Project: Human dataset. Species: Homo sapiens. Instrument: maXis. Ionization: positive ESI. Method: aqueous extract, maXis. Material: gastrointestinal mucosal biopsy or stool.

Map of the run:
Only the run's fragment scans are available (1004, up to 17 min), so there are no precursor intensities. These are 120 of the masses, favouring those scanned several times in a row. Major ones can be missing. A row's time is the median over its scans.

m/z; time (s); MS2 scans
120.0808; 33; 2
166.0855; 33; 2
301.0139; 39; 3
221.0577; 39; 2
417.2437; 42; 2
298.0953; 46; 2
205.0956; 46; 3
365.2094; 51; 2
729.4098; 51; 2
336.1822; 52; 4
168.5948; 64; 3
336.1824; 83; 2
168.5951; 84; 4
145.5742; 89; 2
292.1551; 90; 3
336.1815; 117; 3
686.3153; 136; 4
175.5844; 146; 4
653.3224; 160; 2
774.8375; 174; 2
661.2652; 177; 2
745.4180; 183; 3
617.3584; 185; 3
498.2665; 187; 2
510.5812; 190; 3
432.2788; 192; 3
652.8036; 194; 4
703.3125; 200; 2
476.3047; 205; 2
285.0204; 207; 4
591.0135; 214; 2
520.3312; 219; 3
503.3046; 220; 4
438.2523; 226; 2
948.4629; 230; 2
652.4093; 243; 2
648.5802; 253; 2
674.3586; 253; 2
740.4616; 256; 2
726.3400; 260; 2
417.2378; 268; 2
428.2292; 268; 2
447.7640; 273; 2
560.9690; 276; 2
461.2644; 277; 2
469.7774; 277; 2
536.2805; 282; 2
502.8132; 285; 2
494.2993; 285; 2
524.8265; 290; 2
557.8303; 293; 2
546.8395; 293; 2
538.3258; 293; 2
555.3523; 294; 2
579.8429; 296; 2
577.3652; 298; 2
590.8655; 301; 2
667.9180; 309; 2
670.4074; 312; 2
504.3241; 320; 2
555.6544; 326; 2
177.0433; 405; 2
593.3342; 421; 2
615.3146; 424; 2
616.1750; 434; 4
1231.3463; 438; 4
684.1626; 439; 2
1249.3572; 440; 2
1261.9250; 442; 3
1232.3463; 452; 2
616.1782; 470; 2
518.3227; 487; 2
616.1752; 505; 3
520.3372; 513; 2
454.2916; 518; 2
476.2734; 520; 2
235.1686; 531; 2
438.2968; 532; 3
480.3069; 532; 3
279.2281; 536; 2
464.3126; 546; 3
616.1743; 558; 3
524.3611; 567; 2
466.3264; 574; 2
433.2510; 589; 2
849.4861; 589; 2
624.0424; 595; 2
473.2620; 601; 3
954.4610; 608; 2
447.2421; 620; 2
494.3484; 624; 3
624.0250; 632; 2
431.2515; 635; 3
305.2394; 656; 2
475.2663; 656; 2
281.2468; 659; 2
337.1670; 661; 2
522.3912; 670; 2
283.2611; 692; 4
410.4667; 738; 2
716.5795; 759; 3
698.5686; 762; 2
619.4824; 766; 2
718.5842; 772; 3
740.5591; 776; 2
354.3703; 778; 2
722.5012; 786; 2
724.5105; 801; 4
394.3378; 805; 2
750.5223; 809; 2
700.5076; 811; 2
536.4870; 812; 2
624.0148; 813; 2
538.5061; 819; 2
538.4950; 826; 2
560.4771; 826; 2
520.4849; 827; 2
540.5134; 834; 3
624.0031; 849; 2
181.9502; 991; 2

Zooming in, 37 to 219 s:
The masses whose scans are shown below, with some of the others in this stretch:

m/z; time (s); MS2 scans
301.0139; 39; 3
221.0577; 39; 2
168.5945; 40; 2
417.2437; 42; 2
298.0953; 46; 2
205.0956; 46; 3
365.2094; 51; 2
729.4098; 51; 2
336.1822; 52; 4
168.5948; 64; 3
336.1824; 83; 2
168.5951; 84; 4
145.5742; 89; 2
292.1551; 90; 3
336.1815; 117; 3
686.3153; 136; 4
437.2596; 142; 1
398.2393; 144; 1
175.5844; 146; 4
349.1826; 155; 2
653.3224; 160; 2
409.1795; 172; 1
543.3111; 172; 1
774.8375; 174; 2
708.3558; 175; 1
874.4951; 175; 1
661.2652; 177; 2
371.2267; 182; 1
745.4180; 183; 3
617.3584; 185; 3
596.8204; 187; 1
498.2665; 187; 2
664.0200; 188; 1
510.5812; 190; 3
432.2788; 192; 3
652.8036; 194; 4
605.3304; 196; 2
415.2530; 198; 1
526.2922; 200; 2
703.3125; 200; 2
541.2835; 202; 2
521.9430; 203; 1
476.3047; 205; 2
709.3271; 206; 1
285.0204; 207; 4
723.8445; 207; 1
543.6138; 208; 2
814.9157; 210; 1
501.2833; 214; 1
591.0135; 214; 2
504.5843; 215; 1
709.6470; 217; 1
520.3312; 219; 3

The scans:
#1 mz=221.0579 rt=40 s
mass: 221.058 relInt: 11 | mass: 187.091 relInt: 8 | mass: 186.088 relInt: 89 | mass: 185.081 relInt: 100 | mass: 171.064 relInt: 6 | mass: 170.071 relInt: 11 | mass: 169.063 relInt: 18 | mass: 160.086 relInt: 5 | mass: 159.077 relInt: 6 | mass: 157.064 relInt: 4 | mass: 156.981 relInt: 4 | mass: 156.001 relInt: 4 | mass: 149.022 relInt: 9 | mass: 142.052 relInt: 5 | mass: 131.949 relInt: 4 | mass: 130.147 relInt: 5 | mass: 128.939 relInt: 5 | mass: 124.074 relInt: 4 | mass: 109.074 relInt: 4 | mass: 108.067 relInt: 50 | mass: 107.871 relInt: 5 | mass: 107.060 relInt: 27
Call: Likely formula C10H9ClN4 ([M+H]+, ion C10H10ClN4+).
Annotated peaks:
107.060 C6H7N2+
109.074 C6H9N2+
160.086 C9H10N3+
170.071 C10H8N3+
185.081 C10H9N4+
221.058 precursor
Structure candidates for C10H9ClN4 [M+H]+, most likely first:
25% 4-N-(6-chloropyridazin-3-yl)benzene-1,4-diamine, Nc1ccc(Nc2ccc(Cl)nn2)cc1
4% 4-N-(5-chloropyrimidin-2-yl)benzene-1,4-diamine, Nc1ccc(Nc2ncc(Cl)cn2)cc1
3% Nc1ccc(Nc2nccc(Cl)n2)cc1 (in silico)
68% none of these

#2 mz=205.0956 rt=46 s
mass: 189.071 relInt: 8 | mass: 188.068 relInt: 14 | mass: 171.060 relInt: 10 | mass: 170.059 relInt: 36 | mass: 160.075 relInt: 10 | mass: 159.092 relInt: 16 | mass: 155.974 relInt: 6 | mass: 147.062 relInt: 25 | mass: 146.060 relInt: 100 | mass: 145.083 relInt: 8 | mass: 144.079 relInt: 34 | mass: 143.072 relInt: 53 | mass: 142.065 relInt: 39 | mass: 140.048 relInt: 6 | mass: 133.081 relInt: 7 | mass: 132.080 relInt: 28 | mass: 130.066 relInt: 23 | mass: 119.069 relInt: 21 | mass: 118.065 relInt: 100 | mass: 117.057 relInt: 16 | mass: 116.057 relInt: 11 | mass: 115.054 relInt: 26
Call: C11H12N2O2, [M+H]+: Tryptophan or an isomer (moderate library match). c1(CC(N)C(=O)O)c[nH]c2ccccc12.
Annotated peaks:
115.054 C9H7+
118.065 C8H8N+
130.066 C9H8N+
132.080 C9H10N+
142.065 C10H8N+
144.079 C10H10N+
146.060 C9H8NO+
159.092 C10H11N2+
170.059 C11H8NO+

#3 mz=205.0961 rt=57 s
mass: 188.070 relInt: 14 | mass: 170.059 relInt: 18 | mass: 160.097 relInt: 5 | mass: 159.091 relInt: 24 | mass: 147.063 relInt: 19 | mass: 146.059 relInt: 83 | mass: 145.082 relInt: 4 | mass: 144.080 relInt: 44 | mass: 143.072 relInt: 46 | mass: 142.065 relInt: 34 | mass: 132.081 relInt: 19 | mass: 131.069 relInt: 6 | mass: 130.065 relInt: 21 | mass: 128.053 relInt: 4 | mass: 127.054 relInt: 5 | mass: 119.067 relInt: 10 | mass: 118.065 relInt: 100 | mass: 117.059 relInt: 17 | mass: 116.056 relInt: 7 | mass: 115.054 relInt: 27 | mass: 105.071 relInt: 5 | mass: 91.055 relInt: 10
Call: C11H12N2O2, seen as [M+H]+. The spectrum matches Tryptophan, NC(Cc1c[nH]c2ccccc12)C(=O)O (MSI level 2).
Annotated peaks:
91.055 C7H7+
115.054 C9H7+
118.065 C8H8N+ (*c1c[nH]c2ccccc12)
127.054 C10H7+
130.065 C9H8N+ indolylmethyl (quinolinium)
132.081 C9H10N+ (*Cc1c[nH]c2ccccc12)
142.065 C10H8N+
144.080 C10H10N+
146.059 C9H8NO+
159.091 C10H11N2+ tryptophan immonium
170.059 C11H8NO+
188.070 C11H10NO2+

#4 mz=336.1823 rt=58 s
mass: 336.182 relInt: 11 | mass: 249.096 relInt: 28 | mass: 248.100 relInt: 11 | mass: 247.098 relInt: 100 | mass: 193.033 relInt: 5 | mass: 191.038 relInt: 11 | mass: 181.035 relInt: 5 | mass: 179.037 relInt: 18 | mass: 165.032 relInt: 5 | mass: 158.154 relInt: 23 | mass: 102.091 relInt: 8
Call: Tentative: Hydroxychloroquine (C18H26ClN3O, [M+H]+), CCN(CCO)CCCC(C)Nc1ccnc2cc(Cl)ccc12, or a close isomer.
Annotated peaks:
102.091 C5H12NO+
158.154 C9H20NO+
179.037 C9H8ClN2+
191.038 C10H8ClN2+
247.098 C14H16ClN2+
336.182 precursor

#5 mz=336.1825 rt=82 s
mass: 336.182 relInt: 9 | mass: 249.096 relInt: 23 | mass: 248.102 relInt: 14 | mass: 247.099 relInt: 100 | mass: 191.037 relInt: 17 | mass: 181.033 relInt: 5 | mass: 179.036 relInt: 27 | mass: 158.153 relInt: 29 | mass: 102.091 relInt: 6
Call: Level 3: C18H26ClN3O | [M+H]+ | Hydroxychloroquine or isomer | CCN(CCO)CCCC(C)Nc1ccnc2cc(Cl)ccc12.
Annotated peaks:
102.091 C5H12NO+
158.153 C9H20NO+
179.036 C9H8ClN2+
191.037 C10H8ClN2+
247.099 C14H16ClN2+
336.182 precursor

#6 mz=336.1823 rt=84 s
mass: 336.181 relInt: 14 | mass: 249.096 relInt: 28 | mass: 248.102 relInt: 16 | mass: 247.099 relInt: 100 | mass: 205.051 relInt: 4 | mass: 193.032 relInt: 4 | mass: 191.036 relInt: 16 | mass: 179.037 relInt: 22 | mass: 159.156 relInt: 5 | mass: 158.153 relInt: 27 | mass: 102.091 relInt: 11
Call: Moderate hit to Hydroxychloroquine, CCN(CCO)CCCC(C)Nc1ccnc2cc(Cl)ccc12; C18H26ClN3O as [M+H]+. The formula is firmer than the structure.
Annotated peaks:
102.091 C5H12NO+
158.153 C9H20NO+
179.037 C9H8ClN2+
191.036 C10H8ClN2+
205.051 C11H10ClN2+
247.099 C14H16ClN2+
336.181 precursor

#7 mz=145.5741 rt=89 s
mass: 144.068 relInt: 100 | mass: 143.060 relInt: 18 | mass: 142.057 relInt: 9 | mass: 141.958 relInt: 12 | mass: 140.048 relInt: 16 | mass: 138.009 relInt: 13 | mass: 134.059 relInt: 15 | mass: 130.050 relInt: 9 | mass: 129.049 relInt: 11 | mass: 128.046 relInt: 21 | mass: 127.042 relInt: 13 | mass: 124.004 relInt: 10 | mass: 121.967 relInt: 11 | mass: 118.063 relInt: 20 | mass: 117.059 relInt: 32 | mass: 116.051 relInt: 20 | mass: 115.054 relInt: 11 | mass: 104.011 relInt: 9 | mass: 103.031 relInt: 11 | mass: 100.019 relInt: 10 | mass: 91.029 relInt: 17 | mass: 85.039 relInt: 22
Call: Unknown.

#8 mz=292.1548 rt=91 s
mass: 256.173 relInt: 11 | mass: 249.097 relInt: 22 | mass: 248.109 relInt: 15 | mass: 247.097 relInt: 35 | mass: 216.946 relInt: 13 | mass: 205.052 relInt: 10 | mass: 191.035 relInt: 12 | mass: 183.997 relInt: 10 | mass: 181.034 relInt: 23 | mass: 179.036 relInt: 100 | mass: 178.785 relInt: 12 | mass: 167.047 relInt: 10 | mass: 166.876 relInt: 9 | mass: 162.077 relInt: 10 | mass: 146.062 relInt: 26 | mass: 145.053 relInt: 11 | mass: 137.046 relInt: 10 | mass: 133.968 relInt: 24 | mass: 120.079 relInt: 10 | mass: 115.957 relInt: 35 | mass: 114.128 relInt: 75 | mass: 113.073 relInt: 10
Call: Likely formula C16H22ClN3 ([M+H]+, ion C16H23ClN3+). Class: Quinolines and derivatives.
Annotated peaks:
114.128 C7H16N+
145.053 C6H10ClN2+
179.036 C9H8ClN2+
205.052 C11H10ClN2+
247.097 C14H16ClN2+
Structure candidates for C16H22ClN3 [M+H]+, most likely first:
47% Desethylchloroquine, CCNCCCC(C)Nc1ccnc2cc(Cl)ccc12
53% none of these

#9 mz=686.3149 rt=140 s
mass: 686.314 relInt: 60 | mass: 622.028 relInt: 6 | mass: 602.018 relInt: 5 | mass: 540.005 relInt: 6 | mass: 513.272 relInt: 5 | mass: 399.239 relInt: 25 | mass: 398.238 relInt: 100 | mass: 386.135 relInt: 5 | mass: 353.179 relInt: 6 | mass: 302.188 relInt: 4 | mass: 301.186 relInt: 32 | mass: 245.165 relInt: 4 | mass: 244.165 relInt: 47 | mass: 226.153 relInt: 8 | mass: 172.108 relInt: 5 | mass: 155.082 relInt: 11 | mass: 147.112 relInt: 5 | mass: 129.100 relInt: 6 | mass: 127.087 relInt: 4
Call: Likely formula C29H47N7O10S ([M+H]+, ion C29H48N7O10S+).
Annotated peaks:
127.087 C6H11N2O+
147.112 C6H15N2O2+
155.082 C7H11N2O2+
172.108 C7H14N3O2+
226.153 C11H20N3O2+
244.165 C11H22N3O3+
245.165 C15H21N2O+
301.186 C13H25N4O4+
686.314 precursor
Structure candidates for C29H47N7O10S [M+H]+, most likely first:
21% CSCCC(NC(C)=O)C(=O)NC(CC(=O)O)C(=O)N1CCCC1C(=O)NCC(=O)N1CCCC1C(=O)NC(CCCCN)C(=O)O (in silico)
79% none of these

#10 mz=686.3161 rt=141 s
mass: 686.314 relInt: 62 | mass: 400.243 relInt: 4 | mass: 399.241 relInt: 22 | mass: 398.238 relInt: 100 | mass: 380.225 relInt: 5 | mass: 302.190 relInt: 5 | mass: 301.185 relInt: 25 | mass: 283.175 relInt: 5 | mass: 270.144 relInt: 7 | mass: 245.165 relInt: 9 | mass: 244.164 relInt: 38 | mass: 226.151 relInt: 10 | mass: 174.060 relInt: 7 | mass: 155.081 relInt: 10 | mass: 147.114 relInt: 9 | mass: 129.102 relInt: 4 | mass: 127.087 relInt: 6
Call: Likely formula C29H47N7O10S ([M+H]+, ion C29H48N7O10S+).
Annotated peaks:
127.087 C6H11N2O+
129.102 C6H13N2O+
147.114 C6H15N2O2+
155.081 C7H11N2O2+
226.151 C6H20N5O4+
244.164 C11H22N3O3+
301.185 C13H25N4O4+
686.314 precursor
Structure candidates for C29H47N7O10S [M+H]+, most likely first:
21% CSCCC(NC(C)=O)C(=O)NC(CC(=O)O)C(=O)N1CCCC1C(=O)NCC(=O)N1CCCC1C(=O)NC(CCCCN)C(=O)O (in silico)
79% none of these

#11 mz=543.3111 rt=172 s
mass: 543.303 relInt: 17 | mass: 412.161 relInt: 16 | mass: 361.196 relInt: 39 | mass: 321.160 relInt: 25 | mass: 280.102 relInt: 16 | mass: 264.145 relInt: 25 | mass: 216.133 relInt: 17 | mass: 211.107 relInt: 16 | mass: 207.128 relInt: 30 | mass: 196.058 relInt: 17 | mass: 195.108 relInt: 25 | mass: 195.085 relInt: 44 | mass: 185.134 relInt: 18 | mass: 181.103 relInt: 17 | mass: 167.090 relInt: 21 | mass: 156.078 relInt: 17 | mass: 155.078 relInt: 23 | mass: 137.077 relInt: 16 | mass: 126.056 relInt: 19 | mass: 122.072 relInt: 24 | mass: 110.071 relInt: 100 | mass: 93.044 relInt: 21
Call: By mass alone: 126.056 C6H8NO2+.

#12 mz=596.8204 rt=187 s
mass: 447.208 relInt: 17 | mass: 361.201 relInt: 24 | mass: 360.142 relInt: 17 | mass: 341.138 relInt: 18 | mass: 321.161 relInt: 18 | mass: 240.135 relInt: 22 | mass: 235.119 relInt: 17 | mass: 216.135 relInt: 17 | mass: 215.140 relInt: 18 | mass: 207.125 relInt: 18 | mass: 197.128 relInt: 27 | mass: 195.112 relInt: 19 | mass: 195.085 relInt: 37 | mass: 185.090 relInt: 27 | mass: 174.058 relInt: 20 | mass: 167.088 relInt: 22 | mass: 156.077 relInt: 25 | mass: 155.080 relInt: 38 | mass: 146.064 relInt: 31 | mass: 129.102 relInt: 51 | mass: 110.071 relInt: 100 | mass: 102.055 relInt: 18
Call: By mass alone: 102.055 C4H8NO2+.

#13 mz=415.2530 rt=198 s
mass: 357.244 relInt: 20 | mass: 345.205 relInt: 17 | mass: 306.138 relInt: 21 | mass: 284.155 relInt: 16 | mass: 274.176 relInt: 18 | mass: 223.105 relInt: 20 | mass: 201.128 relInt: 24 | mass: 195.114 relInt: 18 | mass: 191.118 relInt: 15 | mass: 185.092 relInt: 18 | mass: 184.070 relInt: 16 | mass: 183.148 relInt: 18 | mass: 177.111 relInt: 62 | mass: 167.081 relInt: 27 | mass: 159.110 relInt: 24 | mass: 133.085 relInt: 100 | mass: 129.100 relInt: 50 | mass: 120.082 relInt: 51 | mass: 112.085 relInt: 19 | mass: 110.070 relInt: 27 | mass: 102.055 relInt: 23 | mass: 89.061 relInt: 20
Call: By mass alone: 102.055 C4H8NO2+, 89.061 C4H9O2+. Commonly read as 89.061 (polyethylene glycol unit), though other structures fit.

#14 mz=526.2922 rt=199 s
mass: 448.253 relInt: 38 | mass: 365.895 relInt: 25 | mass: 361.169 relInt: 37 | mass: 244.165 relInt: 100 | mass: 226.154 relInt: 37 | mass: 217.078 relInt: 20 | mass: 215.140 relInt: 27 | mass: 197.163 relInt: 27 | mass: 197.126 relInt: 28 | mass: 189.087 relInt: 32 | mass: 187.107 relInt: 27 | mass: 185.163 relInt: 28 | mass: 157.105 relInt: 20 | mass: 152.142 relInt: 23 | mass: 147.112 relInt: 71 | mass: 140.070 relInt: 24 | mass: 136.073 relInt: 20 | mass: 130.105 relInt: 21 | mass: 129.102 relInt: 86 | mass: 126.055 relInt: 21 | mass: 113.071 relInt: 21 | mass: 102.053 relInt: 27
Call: By mass alone: 147.112 C6H15N2O2+, 113.071 C5H9N2O+.

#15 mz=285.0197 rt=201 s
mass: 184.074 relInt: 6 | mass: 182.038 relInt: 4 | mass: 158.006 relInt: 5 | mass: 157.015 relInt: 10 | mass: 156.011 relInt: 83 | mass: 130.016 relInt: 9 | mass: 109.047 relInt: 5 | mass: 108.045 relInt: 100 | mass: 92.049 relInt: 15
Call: Tentatively Sulfachloropyridazine, Nc1ccc(S(=O)(=O)Nc2ccc(Cl)nn2)cc1 (C10H9ClN4O2S, [M+H]+).
Annotated peaks:
92.049 C6H6N+
108.045 C6H6NO+
130.016 C4H5ClN3+
156.011 C6H6NO2S+
182.038 C7H8N3OS+
Structure candidates for C10H9ClN4O2S [M+H]+, most likely first:
51% Sulfachloropyridazine, Nc1ccc(S(=O)(=O)Nc2ccc(Cl)nn2)cc1
4% Sulfaclozine, Nc1ccc(S(=O)(=O)Nc2cncc(Cl)n2)cc1
45% none of these

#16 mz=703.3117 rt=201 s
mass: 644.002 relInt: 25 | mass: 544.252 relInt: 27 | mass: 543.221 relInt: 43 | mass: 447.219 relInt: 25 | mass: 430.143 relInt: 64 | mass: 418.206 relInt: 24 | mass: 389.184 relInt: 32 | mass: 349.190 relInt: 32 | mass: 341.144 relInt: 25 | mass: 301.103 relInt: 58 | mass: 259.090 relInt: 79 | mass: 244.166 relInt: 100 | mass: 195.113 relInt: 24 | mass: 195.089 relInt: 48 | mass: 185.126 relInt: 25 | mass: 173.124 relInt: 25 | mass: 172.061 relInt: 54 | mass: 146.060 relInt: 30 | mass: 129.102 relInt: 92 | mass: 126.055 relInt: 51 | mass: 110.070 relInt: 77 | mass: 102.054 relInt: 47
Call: Ion C39H40FN8O4+; neutral C39H39FN8O4, RDBE 24; structure open.
Annotated peaks:
102.054 C4H8NO2+
110.070 C5H8N3+
129.102 C6H13N2O+

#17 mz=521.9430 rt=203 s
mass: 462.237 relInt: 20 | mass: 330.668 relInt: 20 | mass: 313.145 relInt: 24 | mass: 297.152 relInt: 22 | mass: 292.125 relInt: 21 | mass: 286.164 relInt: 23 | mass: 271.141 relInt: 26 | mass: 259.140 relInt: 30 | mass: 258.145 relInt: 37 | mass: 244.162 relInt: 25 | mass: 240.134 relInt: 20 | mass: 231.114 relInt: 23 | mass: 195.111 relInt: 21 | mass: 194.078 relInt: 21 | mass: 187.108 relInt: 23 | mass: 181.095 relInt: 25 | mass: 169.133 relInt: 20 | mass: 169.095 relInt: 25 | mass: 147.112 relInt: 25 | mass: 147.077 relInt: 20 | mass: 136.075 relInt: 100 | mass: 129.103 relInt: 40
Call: By mass alone: 147.112 C6H15N2O2+.

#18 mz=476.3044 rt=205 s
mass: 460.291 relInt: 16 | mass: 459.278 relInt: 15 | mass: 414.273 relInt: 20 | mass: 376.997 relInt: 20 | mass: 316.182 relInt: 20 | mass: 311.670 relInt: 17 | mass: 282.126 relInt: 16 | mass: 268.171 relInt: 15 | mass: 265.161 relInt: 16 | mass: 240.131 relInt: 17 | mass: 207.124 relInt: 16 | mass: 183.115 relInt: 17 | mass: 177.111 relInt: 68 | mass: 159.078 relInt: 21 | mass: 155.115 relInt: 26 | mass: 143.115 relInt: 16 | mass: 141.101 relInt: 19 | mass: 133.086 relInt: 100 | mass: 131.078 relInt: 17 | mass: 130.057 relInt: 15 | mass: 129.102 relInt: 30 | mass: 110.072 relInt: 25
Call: The ion is C20H46NO11+. A better scan would help confirm this.

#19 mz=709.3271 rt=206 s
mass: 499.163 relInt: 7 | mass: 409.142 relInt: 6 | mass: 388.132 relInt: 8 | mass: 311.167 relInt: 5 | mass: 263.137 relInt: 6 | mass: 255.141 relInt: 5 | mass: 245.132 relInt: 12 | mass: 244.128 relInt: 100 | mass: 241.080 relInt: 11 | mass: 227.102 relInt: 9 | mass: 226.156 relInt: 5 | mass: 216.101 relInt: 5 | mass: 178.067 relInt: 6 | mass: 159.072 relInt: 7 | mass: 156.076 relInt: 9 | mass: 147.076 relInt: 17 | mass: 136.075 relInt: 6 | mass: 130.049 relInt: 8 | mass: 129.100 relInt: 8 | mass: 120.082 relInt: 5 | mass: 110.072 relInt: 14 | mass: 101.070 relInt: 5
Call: By mass alone: 130.049 C5H8NO3+, 101.070 C4H9N2O+.

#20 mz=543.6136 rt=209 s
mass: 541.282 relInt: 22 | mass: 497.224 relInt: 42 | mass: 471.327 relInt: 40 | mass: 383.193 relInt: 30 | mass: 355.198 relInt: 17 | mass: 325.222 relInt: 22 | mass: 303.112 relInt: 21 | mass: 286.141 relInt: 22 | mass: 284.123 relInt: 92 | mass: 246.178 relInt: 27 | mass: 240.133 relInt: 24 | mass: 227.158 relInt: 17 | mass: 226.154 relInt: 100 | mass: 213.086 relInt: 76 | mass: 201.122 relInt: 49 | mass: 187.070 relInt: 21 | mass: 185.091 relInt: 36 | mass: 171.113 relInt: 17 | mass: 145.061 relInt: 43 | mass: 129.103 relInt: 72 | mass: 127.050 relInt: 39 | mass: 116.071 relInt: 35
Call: By mass alone: 129.103 C6H13N2O+, 116.071 C5H10NO2+.

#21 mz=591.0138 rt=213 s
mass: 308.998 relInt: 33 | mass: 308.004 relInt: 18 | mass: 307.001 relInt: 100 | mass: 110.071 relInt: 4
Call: The ion is C20H18Cl2N8NaO4S2+.
Annotated peaks:
110.071 C5H8N3+

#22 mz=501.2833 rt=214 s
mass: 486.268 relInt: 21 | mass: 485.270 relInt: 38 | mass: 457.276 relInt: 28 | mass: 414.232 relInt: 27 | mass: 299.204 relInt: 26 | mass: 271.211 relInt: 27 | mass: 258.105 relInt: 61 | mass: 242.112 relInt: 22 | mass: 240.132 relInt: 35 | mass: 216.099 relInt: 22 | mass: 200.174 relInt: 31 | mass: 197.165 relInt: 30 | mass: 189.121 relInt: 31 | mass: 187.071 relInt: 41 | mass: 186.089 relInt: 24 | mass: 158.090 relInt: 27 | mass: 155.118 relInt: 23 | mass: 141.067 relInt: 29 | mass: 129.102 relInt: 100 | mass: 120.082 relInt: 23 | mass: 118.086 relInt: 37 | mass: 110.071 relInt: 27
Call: By mass alone: 155.118 C8H15N2O+, 118.086 C5H12NO2+.

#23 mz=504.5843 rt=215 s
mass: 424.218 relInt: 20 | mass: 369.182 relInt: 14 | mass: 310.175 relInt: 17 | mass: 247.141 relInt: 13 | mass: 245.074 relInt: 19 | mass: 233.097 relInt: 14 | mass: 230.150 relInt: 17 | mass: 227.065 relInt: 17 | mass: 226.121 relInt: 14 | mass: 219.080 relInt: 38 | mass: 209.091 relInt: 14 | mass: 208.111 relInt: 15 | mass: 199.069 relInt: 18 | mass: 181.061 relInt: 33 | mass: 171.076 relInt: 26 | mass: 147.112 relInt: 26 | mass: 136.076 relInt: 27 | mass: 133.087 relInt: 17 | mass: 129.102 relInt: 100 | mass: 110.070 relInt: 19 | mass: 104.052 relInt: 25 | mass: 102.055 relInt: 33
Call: By mass alone: 147.112 C6H15N2O2+, 102.055 C4H8NO2+.

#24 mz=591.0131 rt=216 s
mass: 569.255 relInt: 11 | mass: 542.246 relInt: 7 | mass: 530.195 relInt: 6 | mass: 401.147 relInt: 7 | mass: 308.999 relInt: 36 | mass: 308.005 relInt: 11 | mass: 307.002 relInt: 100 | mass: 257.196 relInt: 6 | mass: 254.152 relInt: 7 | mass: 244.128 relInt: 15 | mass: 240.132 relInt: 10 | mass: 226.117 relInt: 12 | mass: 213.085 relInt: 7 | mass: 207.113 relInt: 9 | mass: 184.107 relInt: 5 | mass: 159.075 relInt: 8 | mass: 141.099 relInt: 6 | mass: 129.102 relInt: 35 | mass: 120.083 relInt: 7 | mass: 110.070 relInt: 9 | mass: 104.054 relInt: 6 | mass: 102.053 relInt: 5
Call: The ion is C20H18Cl2N8NaO4S2+. A better scan would help confirm this.
Annotated peaks:
104.054 C4H10NS+
129.102 C6H13N2O+

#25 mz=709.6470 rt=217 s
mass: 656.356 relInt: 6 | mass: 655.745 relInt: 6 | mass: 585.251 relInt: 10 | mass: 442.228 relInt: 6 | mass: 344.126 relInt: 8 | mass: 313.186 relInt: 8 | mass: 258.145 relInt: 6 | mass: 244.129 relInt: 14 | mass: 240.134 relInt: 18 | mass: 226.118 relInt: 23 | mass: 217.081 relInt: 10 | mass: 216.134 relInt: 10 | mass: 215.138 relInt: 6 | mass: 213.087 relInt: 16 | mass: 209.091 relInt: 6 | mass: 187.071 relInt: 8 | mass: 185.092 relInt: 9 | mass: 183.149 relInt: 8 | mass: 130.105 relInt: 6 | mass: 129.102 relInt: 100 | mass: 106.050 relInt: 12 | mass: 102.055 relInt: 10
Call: Candidate ion formulas, none certain: C43H85N2O5+ 0.10. By mass alone: 106.050 C3H8NO3+, 102.055 C4H8NO2+.

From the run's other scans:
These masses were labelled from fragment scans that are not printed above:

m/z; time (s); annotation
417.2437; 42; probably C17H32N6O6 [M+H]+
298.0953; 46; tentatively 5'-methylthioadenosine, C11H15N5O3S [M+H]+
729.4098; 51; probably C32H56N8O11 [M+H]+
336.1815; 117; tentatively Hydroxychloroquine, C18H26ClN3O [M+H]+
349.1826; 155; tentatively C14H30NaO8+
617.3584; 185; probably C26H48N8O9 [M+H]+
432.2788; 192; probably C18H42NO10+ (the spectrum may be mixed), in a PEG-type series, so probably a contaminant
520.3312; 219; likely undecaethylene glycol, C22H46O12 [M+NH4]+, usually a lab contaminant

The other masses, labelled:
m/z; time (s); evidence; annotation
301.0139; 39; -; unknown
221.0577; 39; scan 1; probably C10H9ClN4 [M+H]+
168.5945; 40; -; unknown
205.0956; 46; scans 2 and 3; putatively Tryptophan, C11H12N2O2 [M+H]+
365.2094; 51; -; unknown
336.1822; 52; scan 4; tentatively Hydroxychloroquine or an isomer, C18H26ClN3O [M+H]+
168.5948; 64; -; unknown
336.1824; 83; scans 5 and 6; tentatively Hydroxychloroquine or an isomer, C18H26ClN3O [M+H]+
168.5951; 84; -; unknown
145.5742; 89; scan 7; unknown
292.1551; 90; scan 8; probably C16H22ClN3 [M+H]+
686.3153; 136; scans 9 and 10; probably C29H47N7O10S [M+H]+
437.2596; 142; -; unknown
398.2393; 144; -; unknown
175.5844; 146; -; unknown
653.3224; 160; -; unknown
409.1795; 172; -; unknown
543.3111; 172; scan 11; unknown
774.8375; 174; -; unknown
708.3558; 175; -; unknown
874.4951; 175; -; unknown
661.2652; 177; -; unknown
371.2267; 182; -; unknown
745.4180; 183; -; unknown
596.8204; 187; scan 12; unknown
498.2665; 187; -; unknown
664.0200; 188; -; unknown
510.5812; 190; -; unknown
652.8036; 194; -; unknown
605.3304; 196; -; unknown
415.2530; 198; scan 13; unknown
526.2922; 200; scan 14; unknown
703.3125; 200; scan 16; C39H40FN8O4+
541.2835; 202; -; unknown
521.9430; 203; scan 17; unknown
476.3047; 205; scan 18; probably C20H46NO11+, in a PEG-type series, so probably a contaminant
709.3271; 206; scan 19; unknown
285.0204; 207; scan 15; tentatively Sulfachloropyridazine, C10H9ClN4O2S [M+H]+, often an added standard
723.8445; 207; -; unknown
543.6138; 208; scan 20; unknown
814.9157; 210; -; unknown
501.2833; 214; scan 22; unknown
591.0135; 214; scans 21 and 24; C20H18Cl2N8NaO4S2+
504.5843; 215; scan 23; unknown
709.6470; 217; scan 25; unknown